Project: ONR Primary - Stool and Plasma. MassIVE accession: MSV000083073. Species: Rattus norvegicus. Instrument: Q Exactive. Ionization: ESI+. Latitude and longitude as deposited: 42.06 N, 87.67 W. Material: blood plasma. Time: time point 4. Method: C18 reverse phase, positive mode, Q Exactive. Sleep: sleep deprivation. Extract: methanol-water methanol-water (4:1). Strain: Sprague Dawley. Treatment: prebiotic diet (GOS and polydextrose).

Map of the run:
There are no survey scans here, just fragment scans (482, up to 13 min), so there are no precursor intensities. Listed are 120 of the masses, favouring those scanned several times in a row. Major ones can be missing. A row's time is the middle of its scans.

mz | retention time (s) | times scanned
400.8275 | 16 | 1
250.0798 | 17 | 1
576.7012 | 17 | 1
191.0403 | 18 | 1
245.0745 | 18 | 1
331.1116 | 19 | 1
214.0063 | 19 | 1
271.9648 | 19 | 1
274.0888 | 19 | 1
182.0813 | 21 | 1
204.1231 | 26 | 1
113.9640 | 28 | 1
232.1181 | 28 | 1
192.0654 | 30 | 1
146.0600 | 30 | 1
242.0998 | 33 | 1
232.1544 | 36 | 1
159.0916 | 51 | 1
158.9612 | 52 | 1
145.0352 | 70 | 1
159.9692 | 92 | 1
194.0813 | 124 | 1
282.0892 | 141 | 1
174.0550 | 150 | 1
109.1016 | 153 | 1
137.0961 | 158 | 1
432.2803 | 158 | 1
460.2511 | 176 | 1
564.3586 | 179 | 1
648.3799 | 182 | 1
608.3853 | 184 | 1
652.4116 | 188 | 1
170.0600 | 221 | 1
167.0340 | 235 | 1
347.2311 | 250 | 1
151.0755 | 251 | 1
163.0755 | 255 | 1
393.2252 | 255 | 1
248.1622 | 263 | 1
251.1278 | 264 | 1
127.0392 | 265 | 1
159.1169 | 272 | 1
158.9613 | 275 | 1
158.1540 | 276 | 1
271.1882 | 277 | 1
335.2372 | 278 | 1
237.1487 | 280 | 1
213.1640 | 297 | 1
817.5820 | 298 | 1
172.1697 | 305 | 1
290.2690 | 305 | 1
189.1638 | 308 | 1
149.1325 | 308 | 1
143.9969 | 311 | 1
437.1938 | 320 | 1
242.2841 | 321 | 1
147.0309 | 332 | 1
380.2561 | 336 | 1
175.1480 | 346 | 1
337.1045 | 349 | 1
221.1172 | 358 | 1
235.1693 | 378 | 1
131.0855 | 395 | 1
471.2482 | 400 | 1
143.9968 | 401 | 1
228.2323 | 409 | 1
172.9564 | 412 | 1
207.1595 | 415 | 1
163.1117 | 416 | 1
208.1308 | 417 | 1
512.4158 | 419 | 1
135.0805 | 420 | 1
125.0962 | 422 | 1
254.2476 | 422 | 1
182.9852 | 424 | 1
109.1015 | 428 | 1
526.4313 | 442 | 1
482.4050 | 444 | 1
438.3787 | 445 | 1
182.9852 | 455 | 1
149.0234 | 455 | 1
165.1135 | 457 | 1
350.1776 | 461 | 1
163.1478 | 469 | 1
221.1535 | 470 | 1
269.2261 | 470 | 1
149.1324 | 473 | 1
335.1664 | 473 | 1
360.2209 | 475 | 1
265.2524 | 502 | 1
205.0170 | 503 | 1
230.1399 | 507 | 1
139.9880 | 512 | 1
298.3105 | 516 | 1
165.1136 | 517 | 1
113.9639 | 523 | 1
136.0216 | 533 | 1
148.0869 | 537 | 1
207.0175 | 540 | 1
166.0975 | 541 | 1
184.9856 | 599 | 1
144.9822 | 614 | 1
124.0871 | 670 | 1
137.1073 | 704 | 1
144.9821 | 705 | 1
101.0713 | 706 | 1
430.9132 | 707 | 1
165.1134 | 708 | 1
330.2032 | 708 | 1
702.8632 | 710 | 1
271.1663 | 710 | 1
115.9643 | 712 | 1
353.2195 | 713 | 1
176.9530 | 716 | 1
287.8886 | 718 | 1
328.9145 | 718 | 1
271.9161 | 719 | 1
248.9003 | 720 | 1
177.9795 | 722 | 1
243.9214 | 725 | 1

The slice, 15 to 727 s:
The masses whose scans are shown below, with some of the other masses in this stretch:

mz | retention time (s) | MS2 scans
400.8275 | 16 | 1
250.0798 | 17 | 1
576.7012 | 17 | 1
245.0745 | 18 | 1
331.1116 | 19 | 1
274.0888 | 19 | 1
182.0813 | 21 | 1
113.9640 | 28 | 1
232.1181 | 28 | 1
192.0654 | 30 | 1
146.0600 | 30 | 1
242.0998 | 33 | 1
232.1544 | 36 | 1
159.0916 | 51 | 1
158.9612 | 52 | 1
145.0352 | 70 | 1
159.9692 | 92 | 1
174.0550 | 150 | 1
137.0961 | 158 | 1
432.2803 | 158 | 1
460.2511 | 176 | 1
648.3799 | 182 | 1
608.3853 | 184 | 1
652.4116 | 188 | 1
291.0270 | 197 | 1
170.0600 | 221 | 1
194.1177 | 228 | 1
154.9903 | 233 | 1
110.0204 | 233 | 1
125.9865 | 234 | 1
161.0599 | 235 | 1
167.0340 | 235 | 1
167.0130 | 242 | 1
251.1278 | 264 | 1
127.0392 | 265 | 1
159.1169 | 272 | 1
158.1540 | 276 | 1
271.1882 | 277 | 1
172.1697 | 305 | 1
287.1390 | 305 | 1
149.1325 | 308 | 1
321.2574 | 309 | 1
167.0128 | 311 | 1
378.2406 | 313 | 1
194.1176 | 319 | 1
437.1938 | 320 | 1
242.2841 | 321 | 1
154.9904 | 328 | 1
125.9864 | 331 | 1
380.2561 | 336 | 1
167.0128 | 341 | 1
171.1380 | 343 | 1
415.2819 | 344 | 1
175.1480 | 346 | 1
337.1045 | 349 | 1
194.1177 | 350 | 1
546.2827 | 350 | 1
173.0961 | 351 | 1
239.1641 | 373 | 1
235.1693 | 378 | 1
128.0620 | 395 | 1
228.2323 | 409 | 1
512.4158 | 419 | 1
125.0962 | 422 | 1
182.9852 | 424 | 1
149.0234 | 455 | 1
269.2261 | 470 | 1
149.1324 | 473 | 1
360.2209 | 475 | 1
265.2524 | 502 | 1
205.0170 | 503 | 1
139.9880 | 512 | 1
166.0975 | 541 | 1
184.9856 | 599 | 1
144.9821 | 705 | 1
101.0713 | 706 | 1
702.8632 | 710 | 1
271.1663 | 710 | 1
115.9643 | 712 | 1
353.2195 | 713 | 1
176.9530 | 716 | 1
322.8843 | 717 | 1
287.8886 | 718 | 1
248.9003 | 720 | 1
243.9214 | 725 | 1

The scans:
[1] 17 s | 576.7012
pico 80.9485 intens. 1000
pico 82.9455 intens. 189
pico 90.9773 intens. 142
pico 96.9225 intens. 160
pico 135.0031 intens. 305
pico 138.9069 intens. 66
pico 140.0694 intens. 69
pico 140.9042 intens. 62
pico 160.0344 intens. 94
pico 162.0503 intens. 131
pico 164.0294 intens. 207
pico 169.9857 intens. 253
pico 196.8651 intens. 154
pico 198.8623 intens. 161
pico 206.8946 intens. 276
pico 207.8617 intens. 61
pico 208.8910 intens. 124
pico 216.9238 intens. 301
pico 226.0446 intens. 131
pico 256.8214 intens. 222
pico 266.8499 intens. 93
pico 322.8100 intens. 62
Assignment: Likely inorganic or metal-containing ion. Confidence 0.80.

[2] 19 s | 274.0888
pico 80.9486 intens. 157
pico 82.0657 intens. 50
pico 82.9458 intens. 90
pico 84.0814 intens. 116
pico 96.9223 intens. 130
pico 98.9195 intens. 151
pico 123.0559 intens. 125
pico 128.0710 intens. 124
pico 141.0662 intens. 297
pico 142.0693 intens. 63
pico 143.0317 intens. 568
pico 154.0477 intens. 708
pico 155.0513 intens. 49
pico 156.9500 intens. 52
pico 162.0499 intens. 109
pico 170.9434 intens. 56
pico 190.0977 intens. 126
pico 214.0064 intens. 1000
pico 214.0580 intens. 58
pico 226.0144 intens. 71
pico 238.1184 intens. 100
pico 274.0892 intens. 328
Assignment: Ion formula C9H17NNaO7+; adduct and structure open.

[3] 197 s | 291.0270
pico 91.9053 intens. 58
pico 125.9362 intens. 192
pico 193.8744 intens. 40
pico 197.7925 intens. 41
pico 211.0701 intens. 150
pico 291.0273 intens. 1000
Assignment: Best ion formula, uncertain: C11H16O3PS2+. Confidence 0.51.
Possible structures for C11H17O4PS2 [M+H-H2O]+ (probability):
  0.11 Fensulfothion, CCOP(=S)(OCC)Oc1ccc(S(C)=O)cc1
  0.89 something else

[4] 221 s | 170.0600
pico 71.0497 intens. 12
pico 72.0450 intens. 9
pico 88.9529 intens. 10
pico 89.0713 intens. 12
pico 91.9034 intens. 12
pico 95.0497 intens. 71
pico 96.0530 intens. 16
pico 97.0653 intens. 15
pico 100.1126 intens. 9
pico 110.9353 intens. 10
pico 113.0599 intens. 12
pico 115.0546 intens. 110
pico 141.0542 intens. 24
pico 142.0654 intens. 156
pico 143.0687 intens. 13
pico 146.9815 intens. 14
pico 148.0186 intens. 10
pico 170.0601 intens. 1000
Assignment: Likely formula C11H7NO ([M+H]+, ion C11H8NO+). Confidence 0.89.
Peaks:
  170.0601 precursor
  142.0654 C10H8N+ loss of CO
  115.0546 C9H7+ loss of C2HNO

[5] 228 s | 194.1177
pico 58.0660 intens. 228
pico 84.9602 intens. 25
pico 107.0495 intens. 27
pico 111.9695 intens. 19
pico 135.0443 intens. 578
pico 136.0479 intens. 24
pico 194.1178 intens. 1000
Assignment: [M]+ of C11H16NO2; best candidate, uncertain: (4-carboxyphenyl)methyl-trimethylazanium, C[N+](C)(C)Cc1ccc(C(=O)O)cc1. Confidence 0.58.
Peaks:
  194.1178 precursor
  135.0443 C8H7O2+ loss of C3H9N
  107.0495 C7H7O+ loss of C4H9NO
  58.0660 C3H8N+
Possible structures for C11H16NO2 [M]+ (probability):
  0.58 (4-carboxyphenyl)methyl-trimethylazanium, C[N+](C)(C)Cc1ccc(C(=O)O)cc1
  0.06 (3-carboxyphenyl)methyl-trimethylazanium, C[N+](C)(C)Cc1cccc(C(=O)O)c1
  0.36 something else

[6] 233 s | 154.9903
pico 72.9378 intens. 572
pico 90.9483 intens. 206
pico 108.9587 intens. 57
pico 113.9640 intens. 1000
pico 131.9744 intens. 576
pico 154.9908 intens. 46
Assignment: Likely inorganic or metal-containing ion. Confidence 0.80.

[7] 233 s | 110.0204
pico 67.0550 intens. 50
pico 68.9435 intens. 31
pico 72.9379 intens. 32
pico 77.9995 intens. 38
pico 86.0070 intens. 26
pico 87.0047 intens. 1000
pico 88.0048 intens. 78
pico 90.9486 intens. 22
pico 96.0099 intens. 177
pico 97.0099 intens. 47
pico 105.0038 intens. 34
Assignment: Likely inorganic or metal-containing ion. This scan alone may not settle the call. Confidence 0.90.

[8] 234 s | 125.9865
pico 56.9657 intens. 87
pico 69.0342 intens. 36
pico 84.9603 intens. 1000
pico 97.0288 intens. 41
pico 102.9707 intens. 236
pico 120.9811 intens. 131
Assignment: Likely calcium adduct ion: CaC3H4NO2+. Confidence 0.65.

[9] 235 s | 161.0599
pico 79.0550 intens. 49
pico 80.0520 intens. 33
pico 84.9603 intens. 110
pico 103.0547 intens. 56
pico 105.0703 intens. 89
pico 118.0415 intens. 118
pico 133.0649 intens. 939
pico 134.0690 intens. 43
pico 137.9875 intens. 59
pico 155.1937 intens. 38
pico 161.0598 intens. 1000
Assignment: Likely formula C10H10O3 ([M+H-H2O]+, ion C10H9O2+). Confidence 0.80.
Peaks:
  161.0598 precursor
  133.0649 C9H9O+ loss of CO
  118.0415 C8H6O+•
  105.0703 C8H9+ loss of C2O2
  103.0547 C8H7+ loss of C2H2O2
  79.0550 C6H7+ loss of C4H2O2
Possible structures for C10H10O3 [M+H-H2O]+ (probability):
  0.10 3-Methoxycinnamic acid, COc1cccc(C=CC(=O)O)c1
  0.90 something else

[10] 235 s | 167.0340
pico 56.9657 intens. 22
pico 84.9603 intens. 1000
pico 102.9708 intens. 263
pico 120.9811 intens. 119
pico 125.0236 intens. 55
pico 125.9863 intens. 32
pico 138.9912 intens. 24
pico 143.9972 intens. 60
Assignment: Likely inorganic or metal-containing ion. Confidence 0.80.

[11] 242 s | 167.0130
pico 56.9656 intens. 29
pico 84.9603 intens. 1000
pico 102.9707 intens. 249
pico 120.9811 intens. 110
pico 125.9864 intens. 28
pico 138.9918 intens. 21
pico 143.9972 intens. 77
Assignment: Likely inorganic or metal-containing ion. Confidence 0.80.

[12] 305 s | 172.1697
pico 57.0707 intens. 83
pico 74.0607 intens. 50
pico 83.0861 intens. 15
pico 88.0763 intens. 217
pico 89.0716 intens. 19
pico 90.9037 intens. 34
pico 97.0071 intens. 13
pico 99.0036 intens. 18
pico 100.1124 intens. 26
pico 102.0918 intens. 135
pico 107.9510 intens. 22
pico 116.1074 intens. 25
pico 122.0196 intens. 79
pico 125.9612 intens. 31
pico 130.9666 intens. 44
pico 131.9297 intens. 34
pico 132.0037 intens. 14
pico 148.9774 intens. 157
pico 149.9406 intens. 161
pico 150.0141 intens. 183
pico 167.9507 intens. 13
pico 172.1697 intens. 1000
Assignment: Likely formula C10H21NO ([M+H]+, ion C10H22NO+).

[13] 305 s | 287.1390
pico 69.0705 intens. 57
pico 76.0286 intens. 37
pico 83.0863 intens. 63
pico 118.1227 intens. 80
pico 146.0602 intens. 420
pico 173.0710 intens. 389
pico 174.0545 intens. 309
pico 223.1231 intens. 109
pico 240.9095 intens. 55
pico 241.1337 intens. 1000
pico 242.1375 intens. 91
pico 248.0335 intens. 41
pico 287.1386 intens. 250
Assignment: [M+H]+ of C16H18N2O3; a weak lead is 3-methyl-2-(quinoline-2-carbonylamino)pentanoic acid, CCC(C)C(NC(=O)c1ccc2ccccc2n1)C(=O)O or something close to it. Confidence 0.63.
Peaks:
  287.1386 precursor
  241.1337 C15H17N2O+ loss of CH2O2
  223.1231 C15H15N2+ loss of CH2O2 + H2O
  174.0545 C10H8NO2+
  173.0710 C10H9N2O+
  146.0602 C9H8NO+
  83.0863 C6H11+
  69.0705 C5H9+
Possible structures for C16H18N2O3 [M+H]+ (probability):
  0.23 3-methyl-2-(quinoline-2-carbonylamino)pentanoic acid, CCC(C)C(NC(=O)c1ccc2ccccc2n1)C(=O)O
  0.77 something else

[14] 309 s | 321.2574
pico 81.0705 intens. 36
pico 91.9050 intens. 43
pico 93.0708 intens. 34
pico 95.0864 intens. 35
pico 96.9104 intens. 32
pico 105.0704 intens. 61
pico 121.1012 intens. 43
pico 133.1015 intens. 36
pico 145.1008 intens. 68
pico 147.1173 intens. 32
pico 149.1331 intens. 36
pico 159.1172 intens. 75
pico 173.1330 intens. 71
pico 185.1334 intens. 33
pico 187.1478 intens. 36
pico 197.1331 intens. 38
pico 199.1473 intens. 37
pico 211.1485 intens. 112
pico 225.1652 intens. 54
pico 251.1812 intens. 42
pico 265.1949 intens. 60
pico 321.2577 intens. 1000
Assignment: Likely formula C24H36O2 ([M+H-2H2O]+, ion C24H33+). Confidence 0.73.
Peaks:
  321.2577 precursor
  265.1949 C20H25+ loss of C4H8
  225.1652 C17H21+ loss of C7H12
  211.1485 C16H19+
  197.1331 C15H17+
  187.1478 C14H19+
  185.1334 C14H17+
  173.1330 C13H17+
  159.1172 C12H15+
  149.1331 C11H17+
  147.1173 C11H15+
  145.1008 C11H13+
  133.1015 C10H13+
  121.1012 C9H13+
  105.0704 C8H9+
  95.0864 C7H11+
  93.0708 C7H9+
  81.0705 C6H9+
Possible structures for C24H36O2 [M+H-2H2O]+ (probability):
  0.29 CC12CCC(O)CC1=CC(O)C1C2CCC2(C)C(C3=CCCC3)CCC12
  0.06 CC#CC(C)(O)C1CCC2C3CC=C4CC(O)CCC4(C)C3CCC21C
  0.04 C=CCC1(O)CC2C3CC=C4CC(O)CCC4(C)C3CCC2(C)C1=CC
  0.61 something else

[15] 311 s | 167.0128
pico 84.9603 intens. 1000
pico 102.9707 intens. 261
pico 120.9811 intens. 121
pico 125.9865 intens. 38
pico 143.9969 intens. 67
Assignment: Likely inorganic or metal-containing ion. Confidence 0.80.

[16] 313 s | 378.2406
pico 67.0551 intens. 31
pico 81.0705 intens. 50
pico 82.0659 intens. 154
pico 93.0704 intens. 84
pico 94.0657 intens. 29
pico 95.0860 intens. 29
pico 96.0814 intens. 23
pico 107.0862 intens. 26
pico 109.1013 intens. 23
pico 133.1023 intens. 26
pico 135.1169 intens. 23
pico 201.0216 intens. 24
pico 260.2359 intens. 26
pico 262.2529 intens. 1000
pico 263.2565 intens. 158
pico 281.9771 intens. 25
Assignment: Ion formula C18H37NO5P+; adduct and structure open. Much of the strong signal is not assigned to this ion.

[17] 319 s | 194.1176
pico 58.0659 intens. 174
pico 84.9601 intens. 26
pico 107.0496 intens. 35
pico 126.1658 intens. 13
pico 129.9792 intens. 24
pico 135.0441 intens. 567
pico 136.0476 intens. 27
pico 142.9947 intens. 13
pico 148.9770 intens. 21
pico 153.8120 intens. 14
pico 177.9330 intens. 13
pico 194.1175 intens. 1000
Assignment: [M]+ of C11H16NO2; best candidate, uncertain: (4-carboxyphenyl)methyl-trimethylazanium, C[N+](C)(C)Cc1ccc(C(=O)O)cc1. Confidence 0.57.
Peaks:
  194.1175 precursor
  135.0441 C8H7O2+ loss of C3H9N
  107.0496 C7H7O+ loss of C4H9NO
  58.0659 C3H8N+
Possible structures for C11H16NO2 [M]+ (probability):
  0.57 (4-carboxyphenyl)methyl-trimethylazanium, C[N+](C)(C)Cc1ccc(C(=O)O)cc1
  0.06 (3-carboxyphenyl)methyl-trimethylazanium, C[N+](C)(C)Cc1cccc(C(=O)O)c1
  0.37 something else

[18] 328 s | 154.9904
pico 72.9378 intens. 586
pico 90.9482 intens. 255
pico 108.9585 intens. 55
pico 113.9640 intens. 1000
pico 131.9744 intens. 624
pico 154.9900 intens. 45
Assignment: Likely inorganic or metal-containing ion. Confidence 0.80.

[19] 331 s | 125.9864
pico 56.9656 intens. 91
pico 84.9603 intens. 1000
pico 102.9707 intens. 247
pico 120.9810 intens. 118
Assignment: Likely calcium adduct ion: CaC3H4NO2+. Confidence 0.65.

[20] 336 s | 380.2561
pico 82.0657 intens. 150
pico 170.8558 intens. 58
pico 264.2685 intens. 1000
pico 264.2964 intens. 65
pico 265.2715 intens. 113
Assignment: Ion formula C18H39NO5P+; adduct and structure open.

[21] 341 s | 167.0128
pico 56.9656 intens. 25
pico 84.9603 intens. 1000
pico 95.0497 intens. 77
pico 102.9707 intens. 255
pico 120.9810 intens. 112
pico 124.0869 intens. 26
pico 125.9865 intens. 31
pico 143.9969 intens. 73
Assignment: Likely inorganic or metal-containing ion. Confidence 0.80.

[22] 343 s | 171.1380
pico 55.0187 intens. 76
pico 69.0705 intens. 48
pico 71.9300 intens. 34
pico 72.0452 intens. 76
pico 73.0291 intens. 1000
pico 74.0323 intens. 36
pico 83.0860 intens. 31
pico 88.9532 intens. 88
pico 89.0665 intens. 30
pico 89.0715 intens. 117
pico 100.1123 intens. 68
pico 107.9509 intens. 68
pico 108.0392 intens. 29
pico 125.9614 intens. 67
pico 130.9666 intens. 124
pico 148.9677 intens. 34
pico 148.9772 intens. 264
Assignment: Probably FA 10:1, C10H18O2, as [M+H]+. Confidence 0.74.
Peaks:
  73.0291 C3H5O2+ loss of C7H14
  69.0705 C5H9+
  55.0187 C3H3O+

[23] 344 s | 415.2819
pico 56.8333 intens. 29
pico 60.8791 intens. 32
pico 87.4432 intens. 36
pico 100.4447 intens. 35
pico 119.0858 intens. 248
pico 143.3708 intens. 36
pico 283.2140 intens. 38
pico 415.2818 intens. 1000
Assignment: Best ion formula, uncertain: C24H40NaO4+. This scan alone may not settle the call. Confidence 0.74.
Peaks:
  415.2818 precursor
  119.0858 C9H11+

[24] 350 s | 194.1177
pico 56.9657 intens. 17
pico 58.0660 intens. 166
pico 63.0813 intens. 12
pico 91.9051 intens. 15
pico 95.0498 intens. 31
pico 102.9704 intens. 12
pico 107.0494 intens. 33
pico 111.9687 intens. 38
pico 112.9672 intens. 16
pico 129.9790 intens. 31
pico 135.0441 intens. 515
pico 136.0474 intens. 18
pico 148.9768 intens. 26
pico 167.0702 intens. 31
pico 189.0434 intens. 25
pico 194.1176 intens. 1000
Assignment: Ion formula C11H16NO2+; adduct and structure open. This scan alone may not settle the call. Confidence 0.97.
Peaks:
  194.1176 precursor
  135.0441 C8H7O2+ loss of C3H9N
  107.0494 C7H7O+ loss of C4H9NO
  95.0498 C6H7O+ loss of C5H9NO
  58.0660 C3H8N+
Possible structures for C11H16NO2 [M]+ (probability):
  0.47 (4-carboxyphenyl)methyl-trimethylazanium, C[N+](C)(C)Cc1ccc(C(=O)O)cc1
  0.53 something else

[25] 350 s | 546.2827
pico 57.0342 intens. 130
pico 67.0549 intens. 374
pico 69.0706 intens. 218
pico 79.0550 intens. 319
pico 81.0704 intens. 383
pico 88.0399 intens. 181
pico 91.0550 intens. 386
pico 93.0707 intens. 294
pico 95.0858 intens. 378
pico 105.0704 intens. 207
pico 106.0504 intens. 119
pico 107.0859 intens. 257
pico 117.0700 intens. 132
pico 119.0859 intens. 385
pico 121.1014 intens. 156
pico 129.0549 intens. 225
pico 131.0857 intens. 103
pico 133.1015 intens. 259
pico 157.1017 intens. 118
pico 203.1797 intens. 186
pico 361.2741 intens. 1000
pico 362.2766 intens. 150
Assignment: A weak lead: LPS 20:4, C26H44NO9P, [M+H]+. Confidence 0.54.
Peaks:
  361.2741 C23H37O3+
  203.1797 C15H23+
  157.1017 C12H13+
  133.1015 C10H13+
  131.0857 C10H11+
  129.0549 C6H9O3+
  121.1014 C9H13+
  119.0859 C9H11+
  117.0700 C9H9+
  107.0859 C8H11+
  106.0504 C3H8NO3+
  105.0704 C8H9+
  95.0858 C7H11+
  93.0707 C7H9+
  91.0550 C7H7+
  88.0399 C3H6NO2+
  81.0704 C6H9+
  79.0550 C6H7+
  69.0706 C5H9+
  67.0549 C5H7+
  57.0342 C3H5O+

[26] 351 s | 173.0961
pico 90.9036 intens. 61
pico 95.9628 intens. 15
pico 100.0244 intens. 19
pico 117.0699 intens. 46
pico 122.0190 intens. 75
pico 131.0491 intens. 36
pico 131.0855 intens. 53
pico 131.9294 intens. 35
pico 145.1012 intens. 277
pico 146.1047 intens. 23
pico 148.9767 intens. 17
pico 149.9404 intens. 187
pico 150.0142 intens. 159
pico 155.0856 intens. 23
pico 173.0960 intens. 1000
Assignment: Ion formula C12H13O+; adduct and structure open.

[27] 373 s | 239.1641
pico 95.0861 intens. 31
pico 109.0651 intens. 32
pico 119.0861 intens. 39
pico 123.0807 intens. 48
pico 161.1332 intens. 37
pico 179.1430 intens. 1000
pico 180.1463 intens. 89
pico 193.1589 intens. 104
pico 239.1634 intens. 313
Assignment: [M+H]+ of C14H22O3; a weak lead is 3,4-Dimethyl-5-pentyl-2-furanpropanoic acid, CCCCCc1oc(CCC(=O)O)c(C)c1C or something close to it. Confidence 0.57.
Peaks:
  239.1634 precursor
  193.1589 C13H21O+ loss of CH2O2
  179.1430 C12H19O+ loss of C2H4O2
  123.0807 C8H11O+
Possible structures for C14H22O3 [M+H]+ (probability):
  0.44 3,4-Dimethyl-5-pentyl-2-furanpropanoic acid, CCCCCc1oc(CCC(=O)O)c(C)c1C
  0.56 something else

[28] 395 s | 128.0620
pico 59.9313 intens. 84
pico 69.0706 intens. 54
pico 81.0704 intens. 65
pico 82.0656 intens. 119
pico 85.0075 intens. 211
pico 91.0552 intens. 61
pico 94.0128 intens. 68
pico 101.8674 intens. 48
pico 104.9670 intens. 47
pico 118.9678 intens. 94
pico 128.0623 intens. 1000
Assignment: Unassigned.

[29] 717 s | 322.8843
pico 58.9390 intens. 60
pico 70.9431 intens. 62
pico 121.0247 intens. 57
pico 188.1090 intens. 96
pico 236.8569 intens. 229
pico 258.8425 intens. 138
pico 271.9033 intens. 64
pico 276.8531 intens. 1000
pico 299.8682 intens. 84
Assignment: Likely inorganic or metal-containing ion. Confidence 0.80.

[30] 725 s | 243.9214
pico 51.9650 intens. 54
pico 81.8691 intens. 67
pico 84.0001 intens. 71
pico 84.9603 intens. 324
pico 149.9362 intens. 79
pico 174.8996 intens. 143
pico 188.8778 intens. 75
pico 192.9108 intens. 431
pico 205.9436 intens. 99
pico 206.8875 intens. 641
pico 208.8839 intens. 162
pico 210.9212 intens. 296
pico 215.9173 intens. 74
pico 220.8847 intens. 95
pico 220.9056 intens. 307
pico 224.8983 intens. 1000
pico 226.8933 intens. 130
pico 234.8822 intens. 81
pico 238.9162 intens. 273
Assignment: Likely inorganic or metal-containing ion. Confidence 0.80.

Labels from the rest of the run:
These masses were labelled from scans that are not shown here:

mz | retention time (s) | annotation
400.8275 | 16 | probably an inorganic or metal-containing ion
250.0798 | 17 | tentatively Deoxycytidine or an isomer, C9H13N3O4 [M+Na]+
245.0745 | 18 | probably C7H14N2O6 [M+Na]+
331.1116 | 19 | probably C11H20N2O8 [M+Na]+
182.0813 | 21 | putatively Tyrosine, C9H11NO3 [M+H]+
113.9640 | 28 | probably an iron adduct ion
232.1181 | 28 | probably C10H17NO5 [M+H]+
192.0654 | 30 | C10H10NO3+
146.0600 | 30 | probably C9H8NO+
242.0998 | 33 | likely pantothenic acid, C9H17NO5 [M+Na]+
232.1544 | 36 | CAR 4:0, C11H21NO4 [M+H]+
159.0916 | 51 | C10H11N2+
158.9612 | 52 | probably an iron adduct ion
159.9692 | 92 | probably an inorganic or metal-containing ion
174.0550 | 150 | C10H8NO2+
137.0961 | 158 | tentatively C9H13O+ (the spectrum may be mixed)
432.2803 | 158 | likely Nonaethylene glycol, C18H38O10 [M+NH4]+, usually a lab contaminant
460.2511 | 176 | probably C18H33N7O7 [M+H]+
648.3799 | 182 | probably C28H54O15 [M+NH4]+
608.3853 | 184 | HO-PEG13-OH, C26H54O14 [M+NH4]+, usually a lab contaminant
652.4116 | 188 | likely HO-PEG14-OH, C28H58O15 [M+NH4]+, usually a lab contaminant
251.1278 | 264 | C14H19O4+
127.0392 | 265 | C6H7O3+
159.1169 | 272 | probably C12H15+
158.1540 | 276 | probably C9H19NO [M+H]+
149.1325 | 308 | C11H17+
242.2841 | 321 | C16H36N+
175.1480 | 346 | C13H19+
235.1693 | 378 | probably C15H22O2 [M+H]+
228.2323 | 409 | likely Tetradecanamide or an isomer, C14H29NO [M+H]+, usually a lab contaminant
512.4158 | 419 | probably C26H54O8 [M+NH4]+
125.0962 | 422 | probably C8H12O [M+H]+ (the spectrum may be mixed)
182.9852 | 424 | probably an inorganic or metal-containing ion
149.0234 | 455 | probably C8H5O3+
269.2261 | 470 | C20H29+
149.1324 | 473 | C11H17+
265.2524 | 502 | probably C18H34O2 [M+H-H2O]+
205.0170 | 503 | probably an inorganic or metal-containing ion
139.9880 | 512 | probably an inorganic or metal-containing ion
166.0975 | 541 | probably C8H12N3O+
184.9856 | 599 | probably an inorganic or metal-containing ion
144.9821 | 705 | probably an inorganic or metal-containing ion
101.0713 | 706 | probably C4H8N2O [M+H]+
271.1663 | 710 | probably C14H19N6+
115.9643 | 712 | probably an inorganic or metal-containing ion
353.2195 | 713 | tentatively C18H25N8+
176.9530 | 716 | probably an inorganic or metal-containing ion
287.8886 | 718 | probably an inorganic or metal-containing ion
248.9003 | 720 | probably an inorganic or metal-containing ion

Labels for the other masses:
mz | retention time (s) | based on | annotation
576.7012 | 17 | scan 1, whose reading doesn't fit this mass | unknown
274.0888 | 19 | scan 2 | probably C9H17NNaO7+
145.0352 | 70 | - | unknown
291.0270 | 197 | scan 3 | tentatively C11H16O3PS2+
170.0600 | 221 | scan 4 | probably C11H7NO [M+H]+
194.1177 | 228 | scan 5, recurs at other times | tentatively (4-carboxyphenyl)methyl-trimethylazanium, C11H16NO2 [M]+, usually a lab contaminant (perhaps background, or a peak's tail)
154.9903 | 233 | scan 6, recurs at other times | probably an inorganic or metal-containing ion (perhaps background, or a peak's tail)
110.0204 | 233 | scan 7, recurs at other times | probably an inorganic or metal-containing ion (perhaps background, or a peak's tail)
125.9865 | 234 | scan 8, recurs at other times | probably a calcium adduct ion (perhaps background, or a peak's tail)
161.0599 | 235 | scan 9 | probably C10H10O3 [M+H-H2O]+
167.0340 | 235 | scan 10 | probably an inorganic or metal-containing ion
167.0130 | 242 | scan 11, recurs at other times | probably an inorganic or metal-containing ion (perhaps background, or a peak's tail)
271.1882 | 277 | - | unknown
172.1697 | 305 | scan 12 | probably C10H21NO [M+H]+
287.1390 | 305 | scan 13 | tentatively 3-methyl-2-(quinoline-2-carbonylamino)pentanoic acid or an isomer, C16H18N2O3 [M+H]+
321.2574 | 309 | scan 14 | probably C24H36O2 [M+H-2H2O]+
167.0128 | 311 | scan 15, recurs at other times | probably an inorganic or metal-containing ion (perhaps background, or a peak's tail)
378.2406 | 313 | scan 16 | probably C18H37NO5P+ (the spectrum may be mixed)
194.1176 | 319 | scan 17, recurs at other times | tentatively (4-carboxyphenyl)methyl-trimethylazanium, C11H16NO2 [M]+, usually a lab contaminant (perhaps background, or a peak's tail)
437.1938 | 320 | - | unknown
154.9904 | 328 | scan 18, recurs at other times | probably an inorganic or metal-containing ion (perhaps background, or a peak's tail)
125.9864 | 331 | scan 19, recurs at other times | probably a calcium adduct ion (perhaps background, or a peak's tail)
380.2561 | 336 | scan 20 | probably C18H39NO5P+
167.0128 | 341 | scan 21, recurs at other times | probably an inorganic or metal-containing ion (perhaps background, or a peak's tail)
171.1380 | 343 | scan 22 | likely FA 10:1, C10H18O2 [M+H]+
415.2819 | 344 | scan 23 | tentatively C24H40NaO4+
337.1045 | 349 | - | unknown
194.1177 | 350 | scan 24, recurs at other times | probably C11H16NO2+ (perhaps background, or a peak's tail)
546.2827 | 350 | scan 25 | tentatively LPS 20:4, C26H44NO9P [M+H]+
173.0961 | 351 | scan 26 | probably C12H13O+
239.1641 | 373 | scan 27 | tentatively 3,4-Dimethyl-5-pentyl-2-furanpropanoic acid or an isomer, C14H22O3 [M+H]+
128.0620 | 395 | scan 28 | unknown
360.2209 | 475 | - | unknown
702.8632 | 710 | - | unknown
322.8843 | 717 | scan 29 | probably an inorganic or metal-containing ion
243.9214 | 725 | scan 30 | probably an inorganic or metal-containing ion